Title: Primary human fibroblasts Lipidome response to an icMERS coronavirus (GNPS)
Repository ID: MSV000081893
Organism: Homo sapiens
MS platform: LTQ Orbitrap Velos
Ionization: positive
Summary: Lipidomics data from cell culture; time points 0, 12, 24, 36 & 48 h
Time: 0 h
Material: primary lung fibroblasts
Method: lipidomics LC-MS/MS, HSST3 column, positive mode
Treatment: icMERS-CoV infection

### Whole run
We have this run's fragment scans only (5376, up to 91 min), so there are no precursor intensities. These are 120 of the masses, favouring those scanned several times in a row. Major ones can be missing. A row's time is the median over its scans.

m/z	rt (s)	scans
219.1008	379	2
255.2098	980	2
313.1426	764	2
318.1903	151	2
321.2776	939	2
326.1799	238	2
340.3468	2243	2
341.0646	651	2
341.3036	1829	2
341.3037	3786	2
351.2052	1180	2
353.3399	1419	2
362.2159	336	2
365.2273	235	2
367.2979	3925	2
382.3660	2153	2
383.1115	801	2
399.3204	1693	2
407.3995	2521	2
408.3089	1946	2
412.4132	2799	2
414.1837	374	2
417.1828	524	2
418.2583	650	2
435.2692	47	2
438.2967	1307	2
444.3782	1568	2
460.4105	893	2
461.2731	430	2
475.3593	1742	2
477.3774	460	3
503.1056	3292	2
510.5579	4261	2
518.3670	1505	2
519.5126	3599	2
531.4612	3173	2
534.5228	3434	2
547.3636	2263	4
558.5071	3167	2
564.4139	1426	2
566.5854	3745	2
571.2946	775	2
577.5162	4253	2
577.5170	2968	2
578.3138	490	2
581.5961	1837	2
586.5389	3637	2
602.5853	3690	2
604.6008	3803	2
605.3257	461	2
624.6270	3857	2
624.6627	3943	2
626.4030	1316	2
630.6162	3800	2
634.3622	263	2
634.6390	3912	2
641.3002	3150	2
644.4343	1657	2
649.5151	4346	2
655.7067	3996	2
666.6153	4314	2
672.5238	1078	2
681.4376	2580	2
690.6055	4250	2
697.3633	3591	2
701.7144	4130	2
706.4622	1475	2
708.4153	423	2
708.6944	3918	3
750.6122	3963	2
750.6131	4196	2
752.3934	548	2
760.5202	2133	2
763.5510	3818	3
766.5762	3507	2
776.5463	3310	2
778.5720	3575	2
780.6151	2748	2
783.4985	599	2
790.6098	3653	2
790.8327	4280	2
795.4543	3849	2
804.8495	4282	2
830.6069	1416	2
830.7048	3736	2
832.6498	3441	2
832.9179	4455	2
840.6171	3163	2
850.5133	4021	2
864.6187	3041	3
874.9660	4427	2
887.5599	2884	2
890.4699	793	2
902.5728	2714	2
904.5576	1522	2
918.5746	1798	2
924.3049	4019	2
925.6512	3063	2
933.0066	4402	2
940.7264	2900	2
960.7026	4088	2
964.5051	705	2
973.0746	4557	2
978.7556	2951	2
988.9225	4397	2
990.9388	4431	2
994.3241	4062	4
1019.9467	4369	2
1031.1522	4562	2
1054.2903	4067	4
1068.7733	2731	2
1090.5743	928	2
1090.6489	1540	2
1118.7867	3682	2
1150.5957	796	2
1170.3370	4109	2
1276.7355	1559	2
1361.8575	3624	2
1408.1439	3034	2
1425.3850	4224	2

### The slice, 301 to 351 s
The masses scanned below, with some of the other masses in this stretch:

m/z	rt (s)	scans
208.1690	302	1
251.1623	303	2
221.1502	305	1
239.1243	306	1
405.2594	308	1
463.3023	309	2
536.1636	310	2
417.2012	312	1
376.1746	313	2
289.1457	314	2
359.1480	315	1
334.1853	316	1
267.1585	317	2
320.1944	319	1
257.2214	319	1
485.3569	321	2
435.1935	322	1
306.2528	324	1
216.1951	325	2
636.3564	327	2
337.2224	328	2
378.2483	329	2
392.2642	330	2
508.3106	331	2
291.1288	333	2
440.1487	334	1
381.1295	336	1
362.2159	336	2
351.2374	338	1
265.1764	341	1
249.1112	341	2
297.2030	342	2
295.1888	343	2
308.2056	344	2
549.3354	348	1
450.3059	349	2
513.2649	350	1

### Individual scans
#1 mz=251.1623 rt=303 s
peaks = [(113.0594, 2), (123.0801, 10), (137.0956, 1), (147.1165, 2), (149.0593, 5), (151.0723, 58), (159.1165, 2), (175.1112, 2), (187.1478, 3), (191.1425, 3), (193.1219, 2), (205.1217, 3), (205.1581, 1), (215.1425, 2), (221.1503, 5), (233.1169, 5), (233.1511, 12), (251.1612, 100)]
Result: Precursor loses H2O to 233.1511. Low-mass fragments fit 123.0801 C8H11O+.

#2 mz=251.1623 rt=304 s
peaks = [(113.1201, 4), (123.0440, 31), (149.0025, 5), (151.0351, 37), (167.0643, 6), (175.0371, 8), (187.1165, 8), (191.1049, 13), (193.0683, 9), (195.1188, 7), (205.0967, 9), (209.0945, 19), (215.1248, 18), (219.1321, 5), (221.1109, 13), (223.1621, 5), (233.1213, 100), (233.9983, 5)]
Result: Ion formula probably C15H23O3+. This scan alone may not settle the call. Some main peaks are unassigned, so the spectrum may be mixed.

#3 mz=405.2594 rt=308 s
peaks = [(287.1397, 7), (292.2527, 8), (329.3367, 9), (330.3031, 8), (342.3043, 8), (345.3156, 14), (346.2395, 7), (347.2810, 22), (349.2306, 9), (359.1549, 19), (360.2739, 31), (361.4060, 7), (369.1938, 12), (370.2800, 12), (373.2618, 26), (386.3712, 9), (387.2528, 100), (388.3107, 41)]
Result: Ion formula probably C22H38NaO5+. Some main peaks are unassigned, so the spectrum may be mixed.

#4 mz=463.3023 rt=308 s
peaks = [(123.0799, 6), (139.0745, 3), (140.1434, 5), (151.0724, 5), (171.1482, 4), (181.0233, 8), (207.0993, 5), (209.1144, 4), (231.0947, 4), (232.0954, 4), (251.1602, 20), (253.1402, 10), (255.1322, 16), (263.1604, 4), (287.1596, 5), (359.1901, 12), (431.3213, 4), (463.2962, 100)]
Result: Low-mass fragments fit 140.1434 C9H18N+, 123.0799 C8H11O+.

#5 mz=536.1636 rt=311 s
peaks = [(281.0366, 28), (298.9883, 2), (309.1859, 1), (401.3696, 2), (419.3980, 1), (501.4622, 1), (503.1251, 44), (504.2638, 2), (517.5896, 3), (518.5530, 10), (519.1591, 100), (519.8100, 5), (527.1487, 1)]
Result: Likely siloxane background ion. This scan alone may not settle the call.

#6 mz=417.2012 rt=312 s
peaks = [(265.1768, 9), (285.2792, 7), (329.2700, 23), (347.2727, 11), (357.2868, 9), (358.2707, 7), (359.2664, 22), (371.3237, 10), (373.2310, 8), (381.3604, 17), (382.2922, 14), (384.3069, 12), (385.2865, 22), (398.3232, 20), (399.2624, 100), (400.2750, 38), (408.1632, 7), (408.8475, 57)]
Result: Ion formula probably C22H29N2O6+. This ion alone may not settle the call. Some main peaks are unassigned, so the spectrum may be mixed.

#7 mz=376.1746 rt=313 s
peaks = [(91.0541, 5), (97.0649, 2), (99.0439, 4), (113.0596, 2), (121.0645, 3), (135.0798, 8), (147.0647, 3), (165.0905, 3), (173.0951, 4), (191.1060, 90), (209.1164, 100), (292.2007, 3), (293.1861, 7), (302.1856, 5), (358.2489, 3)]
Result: Ion formula probably C20H26NO6+.
Assigned peaks:
- 91.0541 C7H7+
- 135.0798 C9H11O+
- 191.1060 C12H15O2+
- 209.1164 C12H17O3+

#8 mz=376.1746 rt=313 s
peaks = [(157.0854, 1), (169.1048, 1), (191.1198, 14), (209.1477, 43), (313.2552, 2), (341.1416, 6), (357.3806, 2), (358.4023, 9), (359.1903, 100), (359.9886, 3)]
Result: Ion formula probably C20H26NO6+. This scan alone may not settle the call. Some main peaks are unassigned, so the spectrum may be mixed.

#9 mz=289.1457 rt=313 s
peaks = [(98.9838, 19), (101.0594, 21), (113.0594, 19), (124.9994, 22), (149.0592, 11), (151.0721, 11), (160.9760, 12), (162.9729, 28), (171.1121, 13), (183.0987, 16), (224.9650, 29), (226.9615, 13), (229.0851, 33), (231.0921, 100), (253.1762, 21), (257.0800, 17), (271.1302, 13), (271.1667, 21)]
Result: Low-mass fragments fit 113.0594 C6H9O2+, 101.0594 C5H9O2+.

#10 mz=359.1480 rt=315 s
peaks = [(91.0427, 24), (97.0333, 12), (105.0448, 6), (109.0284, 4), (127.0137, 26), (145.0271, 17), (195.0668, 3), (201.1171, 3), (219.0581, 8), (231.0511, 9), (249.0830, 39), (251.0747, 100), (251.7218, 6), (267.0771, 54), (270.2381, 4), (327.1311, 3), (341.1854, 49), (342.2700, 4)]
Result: Ion formula probably C20H23O6+. This ion alone may not settle the call. Some main peaks are unassigned, so the spectrum may be mixed.

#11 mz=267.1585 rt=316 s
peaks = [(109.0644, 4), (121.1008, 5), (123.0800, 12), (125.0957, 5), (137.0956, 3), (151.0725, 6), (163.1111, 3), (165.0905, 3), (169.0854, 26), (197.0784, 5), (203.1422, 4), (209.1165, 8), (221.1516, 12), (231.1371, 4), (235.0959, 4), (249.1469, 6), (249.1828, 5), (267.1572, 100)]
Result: C15H23O4+; most likely C15H22O4 as [M+H]+. No structure assigned.
Assigned peaks:
- 109.0644 C7H9O+
- 121.1008 C9H13+
- 123.0800 C8H11O+
- 125.0957 C8H13O+
- 137.0956 C9H13O+
- 163.1111 C11H15O+
- 165.0905 C10H13O2+
- 169.0854 C9H13O3+ (C6H10O lost)
- 203.1422 C14H19O+ (CH2O2 + H2O lost)
- 209.1165 C12H17O3+ (C3H6O lost)
- 231.1371 C15H19O2+ (2 H2O lost)
- 249.1469 C15H21O3+ (H2O lost)
- 267.1572 precursor

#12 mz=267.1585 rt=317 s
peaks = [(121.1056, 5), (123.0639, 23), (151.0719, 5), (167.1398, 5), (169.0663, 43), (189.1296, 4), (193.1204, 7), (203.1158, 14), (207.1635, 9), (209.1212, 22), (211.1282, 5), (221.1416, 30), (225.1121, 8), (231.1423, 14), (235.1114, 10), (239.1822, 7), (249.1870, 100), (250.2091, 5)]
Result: Ion formula C15H23O4+; adduct and structure open. This scan alone may not settle the call. Some main peaks are unassigned, so the spectrum may be mixed.

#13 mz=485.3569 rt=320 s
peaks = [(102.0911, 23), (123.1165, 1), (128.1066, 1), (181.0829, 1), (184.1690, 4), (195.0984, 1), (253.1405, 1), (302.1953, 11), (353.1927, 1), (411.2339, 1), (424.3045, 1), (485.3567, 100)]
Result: C26H49N2O6+; most likely C26H48N2O6 as [M+H]+. No structure assigned.
Ranked candidates for C26H48N2O6 [M+H]+:
- CC1(C)CC(OC(=O)CCC(=O)OC2CC(C)(C)N(CCO)C(C)(C)C2)CC(C)(C)N1CCO 49%
- CCON1C(C)(C)CC(OC(=O)CCC(=O)OC2CC(C)(C)N(OCC)C(C)(C)C2)CC1(C)C 8%
- none of these 43%
Assigned peaks:
- 102.0911 C5H12NO+
- 123.1165 C9H15+
- 128.1066 C7H14NO+
- 184.1690 C11H22NO+
- 302.1953 C15H28NO5+
- 424.3045 C24H42NO5+ (C2H7NO lost)
- 485.3567 precursor

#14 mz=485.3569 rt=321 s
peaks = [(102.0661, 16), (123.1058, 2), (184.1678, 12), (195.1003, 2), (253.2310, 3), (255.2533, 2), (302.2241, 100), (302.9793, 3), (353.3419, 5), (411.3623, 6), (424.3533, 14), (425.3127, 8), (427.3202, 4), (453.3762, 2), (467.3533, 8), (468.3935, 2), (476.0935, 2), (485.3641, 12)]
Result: Ion formula C26H49N2O6+; adduct and structure open. This scan alone may not settle the call. Some main peaks are unassigned, so the spectrum may be mixed.

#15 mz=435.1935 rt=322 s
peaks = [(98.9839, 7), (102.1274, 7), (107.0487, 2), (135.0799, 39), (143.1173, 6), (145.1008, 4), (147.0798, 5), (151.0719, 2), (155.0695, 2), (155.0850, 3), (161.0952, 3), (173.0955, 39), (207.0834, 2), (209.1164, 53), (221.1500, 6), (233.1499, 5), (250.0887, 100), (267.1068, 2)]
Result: Low-mass fragments fit 143.1173 C7H15N2O+, 135.0799 C9H11O+, 102.1274 C6H16N+.

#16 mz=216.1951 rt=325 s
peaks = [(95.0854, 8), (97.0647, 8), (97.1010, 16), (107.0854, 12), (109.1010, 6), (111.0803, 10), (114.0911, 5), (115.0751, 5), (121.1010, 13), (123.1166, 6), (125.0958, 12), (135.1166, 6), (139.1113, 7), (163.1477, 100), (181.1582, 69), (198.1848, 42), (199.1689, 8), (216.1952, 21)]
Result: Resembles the [M+H]+ spectrum of 3-hydroxylauric acid (CCCCCCCCCC(O)CC(=O)O, m/z 217.1798); the precursor differs by +HN -O. So [M+H]+ of C12H25NO2. Reads as O replaced by NH (such as acid to amide). Treat the relationship as a lead only.
Assigned peaks:
- 95.0854 C7H11+
- 97.0647 C6H9O+
- 97.1010 C7H13+
- 107.0854 C8H11+
- 109.1010 C8H13+
- 111.0803 C7H11O+
- 114.0911 C6H12NO+
- 115.0751 C6H11O2+
- 121.1010 C9H13+
- 123.1166 C9H15+
- 135.1166 C10H15+
- 139.1113 C9H15O+
- 163.1477 C12H19+ (2 H2O + NH3 lost)
- 181.1582 C12H21O+ (H2O + NH3 lost)
- 198.1848 C12H24NO+ (H2O lost)
- 199.1689 C12H23O2+ (NH3 lost)
- 216.1952 precursor

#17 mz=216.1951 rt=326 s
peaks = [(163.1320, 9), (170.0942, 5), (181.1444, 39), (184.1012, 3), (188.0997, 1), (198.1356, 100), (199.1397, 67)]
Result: Ion formula probably C12H26NO2+. Some main peaks are unassigned, so the spectrum may be mixed.

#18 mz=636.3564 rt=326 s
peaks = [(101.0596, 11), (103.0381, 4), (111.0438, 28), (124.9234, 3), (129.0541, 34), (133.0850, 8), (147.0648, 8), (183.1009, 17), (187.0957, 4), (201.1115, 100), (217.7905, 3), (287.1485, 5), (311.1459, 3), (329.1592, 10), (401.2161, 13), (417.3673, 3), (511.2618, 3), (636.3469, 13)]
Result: C30H54NO13+; most likely C30H50O13 as [M+NH4]+. No structure assigned.
Ranked candidates for C30H50O13 [M+NH4]+:
- O=C(O)CCCCC(=O)OCCCCOC(=O)CCCCC(=O)OCCCCOC(=O)CCCCC(=O)OCCCCO (in silico) 19%
- none of these 81%
Assigned peaks:
- 101.0596 C5H9O2+
- 103.0381 C4H7O3+
- 111.0438 C6H7O2+
- 129.0541 C6H9O3+
- 133.0850 C6H13O3+
- 147.0648 C6H11O4+
- 183.1009 C10H15O3+
- 187.0957 C9H15O4+
- 201.1115 C10H17O4+
- 287.1485 C14H23O6+
- 329.1592 C16H25O7+
- 401.2161 C20H33O8+

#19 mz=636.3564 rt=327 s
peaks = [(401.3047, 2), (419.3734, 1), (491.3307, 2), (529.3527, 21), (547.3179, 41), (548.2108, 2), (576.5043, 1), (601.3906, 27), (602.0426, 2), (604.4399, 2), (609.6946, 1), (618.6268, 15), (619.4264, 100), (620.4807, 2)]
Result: Ion formula C30H54NO13+; adduct and structure open. This scan alone may not settle the call. Some main peaks are unassigned, so the spectrum may be mixed.

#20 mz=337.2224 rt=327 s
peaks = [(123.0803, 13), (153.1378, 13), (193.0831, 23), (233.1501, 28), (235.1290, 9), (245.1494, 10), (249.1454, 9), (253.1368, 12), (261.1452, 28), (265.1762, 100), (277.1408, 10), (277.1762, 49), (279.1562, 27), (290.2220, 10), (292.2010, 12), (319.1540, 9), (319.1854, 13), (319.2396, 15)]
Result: Precursor loses CH3NO to 292.2010. Low-mass fragments fit 153.1378 C9H17N2+, 123.0803 C8H11O+.

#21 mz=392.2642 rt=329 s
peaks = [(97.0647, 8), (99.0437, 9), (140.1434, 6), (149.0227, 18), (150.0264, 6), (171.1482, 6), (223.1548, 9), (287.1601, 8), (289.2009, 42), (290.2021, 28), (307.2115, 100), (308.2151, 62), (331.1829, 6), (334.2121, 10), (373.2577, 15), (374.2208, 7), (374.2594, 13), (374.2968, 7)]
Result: Low-mass fragments fit 140.1434 C9H18N+, 99.0437 C5H7O2+, 97.0647 C6H9O+.

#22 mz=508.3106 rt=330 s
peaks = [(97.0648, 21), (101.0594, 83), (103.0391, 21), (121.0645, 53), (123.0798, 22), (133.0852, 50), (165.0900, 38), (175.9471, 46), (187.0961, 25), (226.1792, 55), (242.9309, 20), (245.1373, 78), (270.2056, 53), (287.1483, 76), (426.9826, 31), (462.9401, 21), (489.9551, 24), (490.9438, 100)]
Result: Low-mass fragments fit 121.0645 C8H9O+, 103.0391 C4H7O3+, 101.0594 C5H9O2+, 97.0648 C6H9O+.

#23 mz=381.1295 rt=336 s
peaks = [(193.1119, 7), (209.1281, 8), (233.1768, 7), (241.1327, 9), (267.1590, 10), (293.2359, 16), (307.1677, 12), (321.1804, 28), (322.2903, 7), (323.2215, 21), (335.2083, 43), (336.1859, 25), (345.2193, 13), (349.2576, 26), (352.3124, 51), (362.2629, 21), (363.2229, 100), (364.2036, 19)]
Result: Ion formula probably C20H22NaO6+. This scan alone may not settle the call. Some main peaks are unassigned, so the spectrum may be mixed.

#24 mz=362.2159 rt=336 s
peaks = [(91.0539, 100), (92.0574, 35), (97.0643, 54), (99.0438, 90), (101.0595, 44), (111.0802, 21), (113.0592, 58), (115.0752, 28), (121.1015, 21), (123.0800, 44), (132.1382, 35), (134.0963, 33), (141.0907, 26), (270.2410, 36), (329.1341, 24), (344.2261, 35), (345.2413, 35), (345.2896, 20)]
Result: Ion formula probably C17H32NO7+. This scan alone may not settle the call.
Assigned peaks:
- 91.0539 C7H7+
- 97.0643 C6H9O+
- 99.0438 C5H7O2+
- 101.0595 C5H9O2+
- 111.0802 C7H11O+
- 113.0592 C6H9O2+
- 115.0752 C6H11O2+
- 121.1015 C9H13+
- 123.0800 C8H11O+
- 141.0907 C8H13O2+

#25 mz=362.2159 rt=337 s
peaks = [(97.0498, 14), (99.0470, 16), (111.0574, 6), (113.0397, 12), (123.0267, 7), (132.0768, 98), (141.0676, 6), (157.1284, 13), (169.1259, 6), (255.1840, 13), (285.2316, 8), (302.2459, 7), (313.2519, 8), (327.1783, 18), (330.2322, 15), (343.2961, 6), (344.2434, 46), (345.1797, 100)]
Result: Ion formula C17H32NO7+; adduct and structure open. This scan alone may not settle the call.

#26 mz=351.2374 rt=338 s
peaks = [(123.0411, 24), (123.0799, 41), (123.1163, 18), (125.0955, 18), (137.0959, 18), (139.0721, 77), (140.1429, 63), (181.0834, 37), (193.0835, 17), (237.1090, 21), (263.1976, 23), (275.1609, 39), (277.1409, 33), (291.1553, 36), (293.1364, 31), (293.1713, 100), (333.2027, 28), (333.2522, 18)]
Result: Low-mass fragments fit 140.1429 C9H18N+, 137.0959 C9H13O+, 123.1163 C9H15+, 123.0799 C8H11O+.

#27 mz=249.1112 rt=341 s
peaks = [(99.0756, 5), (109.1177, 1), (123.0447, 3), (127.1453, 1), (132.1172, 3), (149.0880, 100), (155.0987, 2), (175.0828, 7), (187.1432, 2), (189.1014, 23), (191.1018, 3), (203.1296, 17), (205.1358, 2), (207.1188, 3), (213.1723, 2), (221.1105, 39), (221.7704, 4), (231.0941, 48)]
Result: Ion formula C14H17O4+; adduct and structure open. This scan alone may not settle the call. Some main peaks are unassigned, so the spectrum may be mixed.

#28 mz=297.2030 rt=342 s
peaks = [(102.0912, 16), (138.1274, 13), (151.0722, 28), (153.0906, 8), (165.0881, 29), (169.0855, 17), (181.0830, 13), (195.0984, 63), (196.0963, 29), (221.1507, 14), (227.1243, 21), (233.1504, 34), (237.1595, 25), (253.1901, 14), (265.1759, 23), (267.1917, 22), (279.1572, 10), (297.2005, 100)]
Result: Precursor loses CH2O to 267.1917. Low-mass fragments fit 138.1274 C9H16N+, 102.0912 C5H12NO+.

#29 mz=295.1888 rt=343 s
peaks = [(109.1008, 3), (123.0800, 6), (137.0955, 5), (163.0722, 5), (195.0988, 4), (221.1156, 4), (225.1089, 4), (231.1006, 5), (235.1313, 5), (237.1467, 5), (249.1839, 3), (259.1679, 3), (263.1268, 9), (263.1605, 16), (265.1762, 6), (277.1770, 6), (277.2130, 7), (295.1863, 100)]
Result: Precursor loses 2 H2O to 259.1679, CH2O2 to 249.1839. Low-mass fragments fit 137.0955 C9H13O+, 123.0800 C8H11O+, 109.1008 C8H13+.

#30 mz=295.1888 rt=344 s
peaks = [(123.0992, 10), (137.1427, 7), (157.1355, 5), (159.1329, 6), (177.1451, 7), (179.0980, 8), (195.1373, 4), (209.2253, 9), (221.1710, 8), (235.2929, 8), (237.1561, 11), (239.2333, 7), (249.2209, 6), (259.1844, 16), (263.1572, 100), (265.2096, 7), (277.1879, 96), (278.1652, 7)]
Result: Ion formula C17H27O4+; adduct and structure open. This scan alone may not settle the call. Some main peaks are unassigned, so the spectrum may be mixed.

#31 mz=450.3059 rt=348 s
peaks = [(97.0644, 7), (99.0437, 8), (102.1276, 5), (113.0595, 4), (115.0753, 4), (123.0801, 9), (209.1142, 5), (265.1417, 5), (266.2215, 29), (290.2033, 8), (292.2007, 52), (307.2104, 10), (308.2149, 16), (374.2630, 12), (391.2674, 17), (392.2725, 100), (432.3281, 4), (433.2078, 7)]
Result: Low-mass fragments fit 123.0801 C8H11O+, 102.1276 C6H16N+, 99.0437 C5H7O2+, 97.0644 C6H9O+.

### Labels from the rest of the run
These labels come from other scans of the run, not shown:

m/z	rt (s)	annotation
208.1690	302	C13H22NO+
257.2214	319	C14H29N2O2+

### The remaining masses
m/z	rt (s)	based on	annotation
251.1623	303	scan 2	tentatively C15H23O3+ (the spectrum may be mixed)
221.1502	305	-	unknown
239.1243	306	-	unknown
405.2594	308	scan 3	tentatively C22H38NaO5+ (the spectrum may be mixed)
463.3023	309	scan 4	unknown
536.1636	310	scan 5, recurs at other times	probably a siloxane background ion (perhaps background, or a peak's tail)
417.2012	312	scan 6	tentatively C22H29N2O6+ (the spectrum may be mixed)
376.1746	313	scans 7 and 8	tentatively C20H26NO6+
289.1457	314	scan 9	unknown
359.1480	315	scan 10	tentatively C20H23O6+ (the spectrum may be mixed)
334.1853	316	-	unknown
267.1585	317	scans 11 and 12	probably C15H22O4 [M+H]+
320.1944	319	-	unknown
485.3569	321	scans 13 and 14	probably C26H48N2O6 [M+H]+
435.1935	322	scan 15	unknown
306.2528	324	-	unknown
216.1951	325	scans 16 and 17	probably C12H25NO2 [M+H]+
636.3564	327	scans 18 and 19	probably C30H50O13 [M+NH4]+
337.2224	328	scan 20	unknown
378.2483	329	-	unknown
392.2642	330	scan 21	unknown
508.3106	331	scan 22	unknown
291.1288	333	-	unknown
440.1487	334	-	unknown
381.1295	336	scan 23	tentatively C20H22NaO6+ (the spectrum may be mixed)
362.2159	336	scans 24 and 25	tentatively C17H32NO7+
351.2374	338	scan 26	unknown
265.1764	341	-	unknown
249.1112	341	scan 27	probably C14H17O4+ (the spectrum may be mixed)
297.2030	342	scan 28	unknown
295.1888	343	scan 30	probably C17H27O4+ (the spectrum may be mixed)
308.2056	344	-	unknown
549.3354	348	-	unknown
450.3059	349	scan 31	unknown
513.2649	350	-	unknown